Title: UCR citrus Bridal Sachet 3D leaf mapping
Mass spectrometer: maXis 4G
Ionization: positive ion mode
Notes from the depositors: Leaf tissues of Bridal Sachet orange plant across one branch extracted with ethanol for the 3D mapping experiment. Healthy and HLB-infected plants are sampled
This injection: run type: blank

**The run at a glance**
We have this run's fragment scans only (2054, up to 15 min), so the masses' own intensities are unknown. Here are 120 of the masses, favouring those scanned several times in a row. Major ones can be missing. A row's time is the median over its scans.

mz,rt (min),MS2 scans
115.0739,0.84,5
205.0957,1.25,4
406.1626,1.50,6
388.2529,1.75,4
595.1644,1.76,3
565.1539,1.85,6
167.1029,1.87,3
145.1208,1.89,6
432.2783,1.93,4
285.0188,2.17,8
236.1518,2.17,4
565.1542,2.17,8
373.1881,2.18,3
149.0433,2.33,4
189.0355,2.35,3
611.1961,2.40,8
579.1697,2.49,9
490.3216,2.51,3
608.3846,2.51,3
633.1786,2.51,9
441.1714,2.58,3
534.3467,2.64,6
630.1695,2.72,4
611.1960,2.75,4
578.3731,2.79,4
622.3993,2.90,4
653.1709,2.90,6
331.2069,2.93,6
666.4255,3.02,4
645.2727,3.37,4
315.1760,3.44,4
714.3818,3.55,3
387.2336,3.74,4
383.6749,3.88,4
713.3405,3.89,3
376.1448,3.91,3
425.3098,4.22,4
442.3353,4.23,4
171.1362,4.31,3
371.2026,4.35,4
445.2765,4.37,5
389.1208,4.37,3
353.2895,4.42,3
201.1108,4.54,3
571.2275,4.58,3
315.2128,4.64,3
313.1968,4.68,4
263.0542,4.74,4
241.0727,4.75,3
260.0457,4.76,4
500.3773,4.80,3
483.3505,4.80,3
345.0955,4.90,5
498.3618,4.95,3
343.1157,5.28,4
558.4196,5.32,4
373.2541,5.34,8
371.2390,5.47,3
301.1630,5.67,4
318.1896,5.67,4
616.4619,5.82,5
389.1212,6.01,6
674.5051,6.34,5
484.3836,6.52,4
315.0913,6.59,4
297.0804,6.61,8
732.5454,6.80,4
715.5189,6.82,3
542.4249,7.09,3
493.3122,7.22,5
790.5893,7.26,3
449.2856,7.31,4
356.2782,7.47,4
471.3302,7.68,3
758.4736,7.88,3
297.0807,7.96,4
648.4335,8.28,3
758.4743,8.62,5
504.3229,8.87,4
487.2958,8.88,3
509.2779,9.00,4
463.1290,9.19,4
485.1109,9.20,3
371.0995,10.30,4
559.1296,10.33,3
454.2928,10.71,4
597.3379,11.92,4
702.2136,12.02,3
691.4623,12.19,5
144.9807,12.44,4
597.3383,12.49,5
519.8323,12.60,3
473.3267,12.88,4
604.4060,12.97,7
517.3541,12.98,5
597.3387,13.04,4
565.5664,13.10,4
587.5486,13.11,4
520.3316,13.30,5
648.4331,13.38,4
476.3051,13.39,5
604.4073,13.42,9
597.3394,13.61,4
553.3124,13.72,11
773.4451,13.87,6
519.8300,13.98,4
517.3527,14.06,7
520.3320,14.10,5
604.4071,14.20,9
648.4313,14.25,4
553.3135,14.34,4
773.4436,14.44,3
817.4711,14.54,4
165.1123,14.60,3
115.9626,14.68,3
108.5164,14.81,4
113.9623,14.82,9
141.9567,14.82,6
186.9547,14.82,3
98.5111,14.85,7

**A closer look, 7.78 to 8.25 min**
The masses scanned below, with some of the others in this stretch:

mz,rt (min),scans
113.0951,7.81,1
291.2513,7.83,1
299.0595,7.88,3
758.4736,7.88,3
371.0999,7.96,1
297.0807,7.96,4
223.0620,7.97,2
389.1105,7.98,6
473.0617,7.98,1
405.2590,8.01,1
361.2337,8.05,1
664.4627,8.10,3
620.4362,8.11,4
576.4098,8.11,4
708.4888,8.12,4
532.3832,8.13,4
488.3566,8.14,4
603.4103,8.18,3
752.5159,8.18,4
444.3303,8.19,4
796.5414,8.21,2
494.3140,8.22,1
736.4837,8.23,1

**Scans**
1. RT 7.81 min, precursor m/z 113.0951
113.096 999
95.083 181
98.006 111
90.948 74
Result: Ion formula probably C7H13O+. This scan alone may not settle the call.

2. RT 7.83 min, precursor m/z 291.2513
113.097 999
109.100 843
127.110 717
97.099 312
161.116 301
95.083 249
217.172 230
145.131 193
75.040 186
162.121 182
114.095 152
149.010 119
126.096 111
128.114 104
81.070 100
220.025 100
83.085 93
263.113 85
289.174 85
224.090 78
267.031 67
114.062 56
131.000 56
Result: Tentatively Luperox 101, CC(C)(C)OOC(C)(C)CCC(C)(C)OOC(C)(C)C or a related isomer (C16H34O4, [M+H]+). This scan alone may not settle the call. (p = 0.70).
Candidates for C16H34O4 [M+H]+, with the chance of each:
- Luperox 101, CC(C)(C)OOC(C)(C)CCC(C)(C)OOC(C)(C)C (0.29)
- something else (0.71)
Peak assignments:
- 161.116 = C8H17O3+
- 127.110 = C8H15O+
- 113.097 = C7H13O+
- 109.100 = C8H13+
- 97.099 = C7H13+
- 83.085 = C6H11+
- 81.070 = C6H9+

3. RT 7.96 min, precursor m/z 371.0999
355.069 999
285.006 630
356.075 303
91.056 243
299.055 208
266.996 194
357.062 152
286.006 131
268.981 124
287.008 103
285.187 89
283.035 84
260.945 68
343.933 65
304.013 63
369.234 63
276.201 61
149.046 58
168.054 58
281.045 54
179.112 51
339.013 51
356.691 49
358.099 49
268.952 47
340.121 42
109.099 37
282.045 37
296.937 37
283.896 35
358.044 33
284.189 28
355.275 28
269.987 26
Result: Reads as siloxane background ion. (p = 0.95)

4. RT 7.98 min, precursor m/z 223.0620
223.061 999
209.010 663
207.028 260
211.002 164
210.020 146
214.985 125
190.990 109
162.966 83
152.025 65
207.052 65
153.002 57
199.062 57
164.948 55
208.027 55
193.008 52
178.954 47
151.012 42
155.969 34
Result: Reads as siloxane background ion. This scan alone may not settle the call. (p = 0.93)

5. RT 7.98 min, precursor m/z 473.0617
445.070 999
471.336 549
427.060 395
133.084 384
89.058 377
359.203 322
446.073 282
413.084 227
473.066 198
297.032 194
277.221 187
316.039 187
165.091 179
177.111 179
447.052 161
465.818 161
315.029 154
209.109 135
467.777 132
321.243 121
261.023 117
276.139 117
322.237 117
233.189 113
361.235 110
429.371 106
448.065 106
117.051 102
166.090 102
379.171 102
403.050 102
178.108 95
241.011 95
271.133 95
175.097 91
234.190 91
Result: Precursor loses C6H8O6 to 297.032. By mass alone: 89.058 C4H9O2+. Often a marker: 89.058 (polyethylene glycol unit); isomers are possible. No formula scored well. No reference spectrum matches.

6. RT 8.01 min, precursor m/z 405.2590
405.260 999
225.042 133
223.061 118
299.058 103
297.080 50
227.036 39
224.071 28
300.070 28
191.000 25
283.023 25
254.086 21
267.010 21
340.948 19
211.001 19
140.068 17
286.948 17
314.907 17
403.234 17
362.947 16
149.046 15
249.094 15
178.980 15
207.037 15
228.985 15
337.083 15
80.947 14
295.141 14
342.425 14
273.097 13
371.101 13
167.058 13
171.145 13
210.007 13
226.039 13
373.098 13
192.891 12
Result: Ion formula probably C22H38NaO5+. Another ion of the same compound would help confirm this.

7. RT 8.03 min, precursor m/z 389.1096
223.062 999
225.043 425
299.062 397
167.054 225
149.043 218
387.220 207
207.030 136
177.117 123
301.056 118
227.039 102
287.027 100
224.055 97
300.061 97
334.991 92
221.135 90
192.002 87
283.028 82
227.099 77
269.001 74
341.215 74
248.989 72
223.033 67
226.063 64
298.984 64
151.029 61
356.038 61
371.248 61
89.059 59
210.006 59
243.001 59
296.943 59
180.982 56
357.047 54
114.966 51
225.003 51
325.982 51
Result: Reads as siloxane background ion. (p = 0.69)

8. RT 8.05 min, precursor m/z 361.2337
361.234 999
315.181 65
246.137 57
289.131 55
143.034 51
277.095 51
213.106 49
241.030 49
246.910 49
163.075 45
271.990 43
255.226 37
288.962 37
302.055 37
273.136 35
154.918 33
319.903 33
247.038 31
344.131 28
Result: Ion formula probably C20H34NaO4+. This scan alone may not settle the call.

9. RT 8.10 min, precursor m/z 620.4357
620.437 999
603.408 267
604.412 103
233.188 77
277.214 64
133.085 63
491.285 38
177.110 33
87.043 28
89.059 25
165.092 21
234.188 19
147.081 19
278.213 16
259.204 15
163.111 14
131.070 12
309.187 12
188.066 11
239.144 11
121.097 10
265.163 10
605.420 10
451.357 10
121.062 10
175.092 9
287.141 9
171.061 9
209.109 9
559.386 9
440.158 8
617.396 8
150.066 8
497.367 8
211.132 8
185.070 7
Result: [M+NH4]+ of C32H58O10; best candidate, uncertain: Igepal CA, CC(C)(C)CC(C)(C)c1ccc(OCCOCCOCCOCCOCCOCCOCCOCCOCCO)cc1. (p = 0.57).
Candidates for C32H58O10 [M+NH4]+, with the chance of each:
- Igepal CA, CC(C)(C)CC(C)(C)c1ccc(OCCOCCOCCOCCOCCOCCOCCOCCOCCO)cc1 (0.57)
- CCCCCCCCc1ccc(OCCOCCOCCOCCOCCOCCOCCOCCOCCO)cc1 (0.13)
- something else (0.30)
Peak assignments:
- 620.437 = precursor
- 603.408 = C32H59O10+
- 491.285 = C24H43O10+
- 309.187 = C14H29O7+
- 278.213 = C17H28NO2+
- 277.214 = C18H29O2+
- 259.204 = C18H27O+
- 239.144 = C17H19O+
- 233.188 = C16H25O+
- 177.110 = C8H17O4+
- 163.111 = C11H15O+
- 147.081 = C10H11O+
- 133.085 = C6H13O3+
- 131.070 = C6H11O3+
- 89.059 = C4H9O2+
- 87.043 = C4H7O2+

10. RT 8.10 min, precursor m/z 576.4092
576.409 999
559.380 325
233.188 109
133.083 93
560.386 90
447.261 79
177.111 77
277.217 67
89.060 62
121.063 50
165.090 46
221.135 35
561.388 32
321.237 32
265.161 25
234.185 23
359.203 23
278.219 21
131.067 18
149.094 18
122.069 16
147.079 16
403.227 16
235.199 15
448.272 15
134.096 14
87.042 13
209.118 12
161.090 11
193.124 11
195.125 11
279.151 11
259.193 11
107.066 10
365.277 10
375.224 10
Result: Likely Anapoe-X-114, CC(C)(C)CC(C)(C)c1ccc(OCCOCCOCCOCCOCCOCCOCCOCCO)cc1 (C30H54O9, [M+NH4]+). (p = 0.73). Likely class: Benzene and substituted derivatives.
Candidates for C30H54O9 [M+NH4]+, with the chance of each:
- Anapoe-X-114, CC(C)(C)CC(C)(C)c1ccc(OCCOCCOCCOCCOCCOCCOCCOCCO)cc1 (0.73)
- CCCCCCCCc1ccc(OCCOCCOCCOCCOCCOCCOCCOCCO)cc1 (0.04)
- something else (0.23)
Peak assignments:
- 576.409 = precursor
- 559.380 = C30H55O9+
- 447.261 = C22H39O9+
- 359.203 = C18H31O7+
- 277.217 = C18H29O2+
- 234.185 = C15H24NO+
- 233.188 = C16H25O+
- 177.111 = C8H17O4+
- 165.090 = C10H13O2+
- 149.094 = C10H13O+
- 147.079 = C10H11O+
- 121.063 = C8H9O+
- 89.060 = C4H9O2+

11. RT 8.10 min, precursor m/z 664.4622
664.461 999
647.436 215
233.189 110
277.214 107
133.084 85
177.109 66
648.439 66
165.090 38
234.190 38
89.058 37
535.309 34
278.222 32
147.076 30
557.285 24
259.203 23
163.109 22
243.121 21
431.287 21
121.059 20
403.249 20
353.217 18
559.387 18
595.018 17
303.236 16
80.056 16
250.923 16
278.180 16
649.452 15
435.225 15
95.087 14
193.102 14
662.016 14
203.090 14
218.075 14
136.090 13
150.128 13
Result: [M+NH4]+ of C34H62O11; best candidate, uncertain: Oxtoxynol-10, CC(C)(C)CC(C)(C)c1ccc(OCCOCCOCCOCCOCCOCCOCCOCCOCCOCCO)cc1. (p = 0.56).
Candidates for C34H62O11 [M+NH4]+, with the chance of each:
- Oxtoxynol-10, CC(C)(C)CC(C)(C)c1ccc(OCCOCCOCCOCCOCCOCCOCCOCCOCCOCCO)cc1 (0.56)
- CCCCCCCCc1ccc(OCCOCCOCCOCCOCCOCCOCCOCCOCCOCCO)cc1 (0.10)
- CCCCCC(C)(C)c1ccc(OCCOCCOCCOCCOCCOCCOCCOCCOCCOCCO)cc1 (0.04)
- something else (0.30)
Peak assignments:
- 664.461 = precursor
- 647.436 = C34H63O11+
- 559.387 = C30H55O9+
- 535.309 = C26H47O11+
- 435.225 = C20H35O10+
- 353.217 = C16H33O8+
- 277.214 = C18H29O2+
- 259.203 = C18H27O+
- 243.121 = C12H19O5+
- 233.189 = C16H25O+
- 203.090 = C9H15O5+
- 193.102 = C15H13+
- 165.090 = C10H13O2+
- 150.128 = C10H16N+
- 133.084 = C6H13O3+
- 95.087 = C7H11+

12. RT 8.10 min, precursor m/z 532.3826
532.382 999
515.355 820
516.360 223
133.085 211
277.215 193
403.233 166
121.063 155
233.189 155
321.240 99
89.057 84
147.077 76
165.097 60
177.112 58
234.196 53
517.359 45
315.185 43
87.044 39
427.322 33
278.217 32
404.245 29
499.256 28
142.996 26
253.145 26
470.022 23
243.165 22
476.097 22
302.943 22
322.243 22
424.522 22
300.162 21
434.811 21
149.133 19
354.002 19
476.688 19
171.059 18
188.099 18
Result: Likely CC(C)(C)CC(C)(C)c1ccc(OCCOCCOCCOCCOCCOCCOCCO)cc1 (C28H50O8, [M+NH4]+). (p = 0.74).
Candidates for C28H50O8 [M+NH4]+, with the chance of each:
- CC(C)(C)CC(C)(C)c1ccc(OCCOCCOCCOCCOCCOCCOCCO)cc1 (0.74)
- CCCCCC(C)(C)c1ccc(OCCOCCOCCOCCOCCOCCOCCO)cc1 (0.04)
- something else (0.22)
Peak assignments:
- 532.382 = precursor
- 515.355 = C28H51O8+
- 403.233 = C20H35O8+
- 277.215 = C18H29O2+
- 233.189 = C16H25O+
- 121.063 = C8H9O+
- 87.044 = C4H7O2+

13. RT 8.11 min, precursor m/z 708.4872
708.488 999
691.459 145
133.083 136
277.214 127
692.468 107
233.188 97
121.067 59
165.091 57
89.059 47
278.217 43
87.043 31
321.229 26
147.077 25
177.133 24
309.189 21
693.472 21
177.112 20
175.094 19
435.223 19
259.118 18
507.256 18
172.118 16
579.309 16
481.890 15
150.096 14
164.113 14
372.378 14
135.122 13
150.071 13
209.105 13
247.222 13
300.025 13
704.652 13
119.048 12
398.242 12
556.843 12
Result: C36H70NO12+; most likely C36H66O12 as [M+NH4]+. No structure assigned. (p = 0.93).
Candidates for C36H66O12 [M+NH4]+, with the chance of each:
- Octoxynol-11, CC(C)(C)CC(C)(C)c1ccc(OCCOCCOCCOCCOCCOCCOCCOCCOCCOCCOCCO)cc1 (0.51)
- CCCCCCCCc1ccc(OCCOCCOCCOCCOCCOCCOCCOCCOCCOCCOCCO)cc1 (0.11)
- something else (0.38)
Peak assignments:
- 708.488 = precursor
- 691.459 = C36H67O12+
- 435.223 = C20H35O10+
- 309.189 = C14H29O7+
- 277.214 = C18H29O2+
- 259.118 = C12H19O6+
- 233.188 = C16H25O+
- 177.112 = C8H17O4+
- 165.091 = C10H13O2+
- 119.048 = C8H7O+
- 89.059 = C4H9O2+
- 87.043 = C4H7O2+

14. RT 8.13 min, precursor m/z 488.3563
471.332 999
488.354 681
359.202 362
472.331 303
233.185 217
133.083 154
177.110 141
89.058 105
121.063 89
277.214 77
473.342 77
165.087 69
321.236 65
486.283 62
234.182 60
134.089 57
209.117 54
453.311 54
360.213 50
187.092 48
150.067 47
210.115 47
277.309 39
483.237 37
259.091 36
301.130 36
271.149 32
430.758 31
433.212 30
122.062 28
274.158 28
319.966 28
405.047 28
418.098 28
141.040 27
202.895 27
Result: Likely CC(C)(C)CC(C)(C)c1ccc(OCCOCCOCCOCCOCCOCCO)cc1 (C26H46O7, [M+NH4]+). (p = 0.73). Likely class: Benzene and substituted derivatives. This scan alone may not settle the call.
Candidates for C26H46O7 [M+NH4]+, with the chance of each:
- CC(C)(C)CC(C)(C)c1ccc(OCCOCCOCCOCCOCCOCCO)cc1 (0.73)
- something else (0.27)
Peak assignments:
- 488.354 = precursor
- 471.332 = C26H47O7+
- 359.202 = C18H31O7+
- 209.117 = C12H17O3+

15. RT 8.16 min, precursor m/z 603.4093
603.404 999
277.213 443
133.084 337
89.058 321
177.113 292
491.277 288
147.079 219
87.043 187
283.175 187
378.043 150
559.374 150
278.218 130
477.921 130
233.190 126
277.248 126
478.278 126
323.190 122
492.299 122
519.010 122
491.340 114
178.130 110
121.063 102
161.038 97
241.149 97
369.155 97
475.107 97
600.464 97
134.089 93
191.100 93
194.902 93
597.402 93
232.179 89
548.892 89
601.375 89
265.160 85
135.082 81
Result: Ion formula probably C32H59O10+.

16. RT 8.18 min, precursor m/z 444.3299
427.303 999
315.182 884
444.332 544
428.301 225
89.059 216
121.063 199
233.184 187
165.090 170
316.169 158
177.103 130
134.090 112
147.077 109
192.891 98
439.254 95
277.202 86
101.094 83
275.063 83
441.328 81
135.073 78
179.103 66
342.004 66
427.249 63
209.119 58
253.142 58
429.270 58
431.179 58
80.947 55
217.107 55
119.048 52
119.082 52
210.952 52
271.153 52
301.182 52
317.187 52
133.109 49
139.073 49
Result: Ion formula probably C24H46NO6+. (p = 0.69).
Peak assignments:
- 444.332 = precursor
- 428.301 = C23H42NO6+
- 427.303 = C24H43O6+
- 315.182 = C16H27O6+
- 277.202 = C14H29O5+
- 271.153 = C14H23O5+
- 217.107 = C10H17O5+
- 165.090 = C10H13O2+
- 119.048 = C8H7O+

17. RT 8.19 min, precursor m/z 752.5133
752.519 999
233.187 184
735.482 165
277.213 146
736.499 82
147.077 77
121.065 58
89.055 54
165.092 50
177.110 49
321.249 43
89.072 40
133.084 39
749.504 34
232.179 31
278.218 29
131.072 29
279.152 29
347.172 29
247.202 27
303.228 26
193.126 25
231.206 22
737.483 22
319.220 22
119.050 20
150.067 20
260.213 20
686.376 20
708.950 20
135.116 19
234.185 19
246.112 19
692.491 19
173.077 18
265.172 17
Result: Ion formula probably C38H74NO13+. (p = 0.60).
Peak assignments:
- 752.519 = precursor
- 735.482 = C38H71O13+
- 692.491 = C36H70NO11+
- 277.213 = C18H29O2+
- 246.112 = C14H16NO3+
- 234.185 = C15H24NO+
- 233.187 = C16H25O+
- 177.110 = C8H17O4+
- 165.092 = C10H13O2+
- 135.116 = C10H15+
- 133.084 = C6H13O3+
- 121.065 = C8H9O+
- 119.050 = C8H7O+

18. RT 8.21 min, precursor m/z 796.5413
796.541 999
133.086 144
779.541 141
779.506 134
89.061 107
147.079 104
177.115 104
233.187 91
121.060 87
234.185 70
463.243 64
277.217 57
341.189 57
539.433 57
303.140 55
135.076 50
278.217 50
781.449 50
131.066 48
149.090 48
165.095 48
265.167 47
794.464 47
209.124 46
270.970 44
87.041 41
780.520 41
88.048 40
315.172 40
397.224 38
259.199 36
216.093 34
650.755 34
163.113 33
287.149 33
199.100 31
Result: Ion formula probably C40H78NO14+. This scan alone may not settle the call. (p = 0.80).
Candidates for C40H74O14 [M+NH4]+, with the chance of each:
- Triton X-100.13, CC(C)(C)CC(C)(C)c1ccc(OCCOCCOCCOCCOCCOCCOCCOCCOCCOCCOCCOCCOCCO)cc1 (0.13)
- CCCCCCCCc1ccc(OCCOCCOCCOCCOCCOCCOCCOCCOCCOCCOCCOCCOCCO)cc1 (0.07)
- something else (0.80)
Peak assignments:
- 796.541 = precursor
- 779.506 = C40H75O14+
- 539.433 = C32H59O6+
- 341.189 = C25H25O+
- 315.172 = C23H23O+
- 303.140 = C14H23O7+
- 287.149 = C14H23O6+
- 277.217 = C18H29O2+
- 234.185 = C15H24NO+
- 233.187 = C16H25O+
- 147.079 = C10H11O+
- 133.086 = C6H13O3+

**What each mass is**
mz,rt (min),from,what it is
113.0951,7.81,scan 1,tentatively C7H13O+
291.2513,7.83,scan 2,"tentatively Luperox 101 or an isomer, C16H34O4 [M+H]+, usually a lab contaminant"
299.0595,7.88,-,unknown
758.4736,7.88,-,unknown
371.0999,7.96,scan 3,probably a siloxane background ion
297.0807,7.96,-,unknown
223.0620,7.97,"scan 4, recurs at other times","probably a siloxane background ion (perhaps background, or a peak's tail)"
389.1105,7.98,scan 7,probably a siloxane background ion
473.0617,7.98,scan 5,unknown
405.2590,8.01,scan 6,tentatively C22H38NaO5+
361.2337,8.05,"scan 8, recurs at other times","tentatively C20H34NaO4+ (perhaps background, or a peak's tail)"
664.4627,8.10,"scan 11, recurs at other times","tentatively Oxtoxynol-10, C34H62O11 [M+NH4]+, usually a lab contaminant (perhaps background, or a peak's tail)"
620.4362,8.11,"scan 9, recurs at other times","tentatively Igepal CA, C32H58O10 [M+NH4]+, usually a lab contaminant (perhaps background, or a peak's tail)"
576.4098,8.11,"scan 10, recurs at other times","likely Anapoe-X-114, C30H54O9 [M+NH4]+, usually a lab contaminant (perhaps background, or a peak's tail)"
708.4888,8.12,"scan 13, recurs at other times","probably C36H66O12 [M+NH4]+ (perhaps background, or a peak's tail)"
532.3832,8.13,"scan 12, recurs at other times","likely CC(C)(C)CC(C)(C)c1ccc(OCCOCCOCCOCCOCCOCCOCCO)cc1, C28H50O8 [M+NH4]+, usually a lab contaminant (perhaps background, or a peak's tail)"
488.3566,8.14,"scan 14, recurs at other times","likely CC(C)(C)CC(C)(C)c1ccc(OCCOCCOCCOCCOCCOCCO)cc1, C26H46O7 [M+NH4]+, usually a lab contaminant (perhaps background, or a peak's tail)"
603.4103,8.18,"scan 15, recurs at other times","tentatively C32H59O10+ (perhaps background, or a peak's tail)"
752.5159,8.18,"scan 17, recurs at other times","tentatively C38H74NO13+ (perhaps background, or a peak's tail)"
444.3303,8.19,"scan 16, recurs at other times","tentatively C24H46NO6+ (perhaps background, or a peak's tail)"
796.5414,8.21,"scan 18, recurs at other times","tentatively C40H78NO14+ (perhaps background, or a peak's tail)"
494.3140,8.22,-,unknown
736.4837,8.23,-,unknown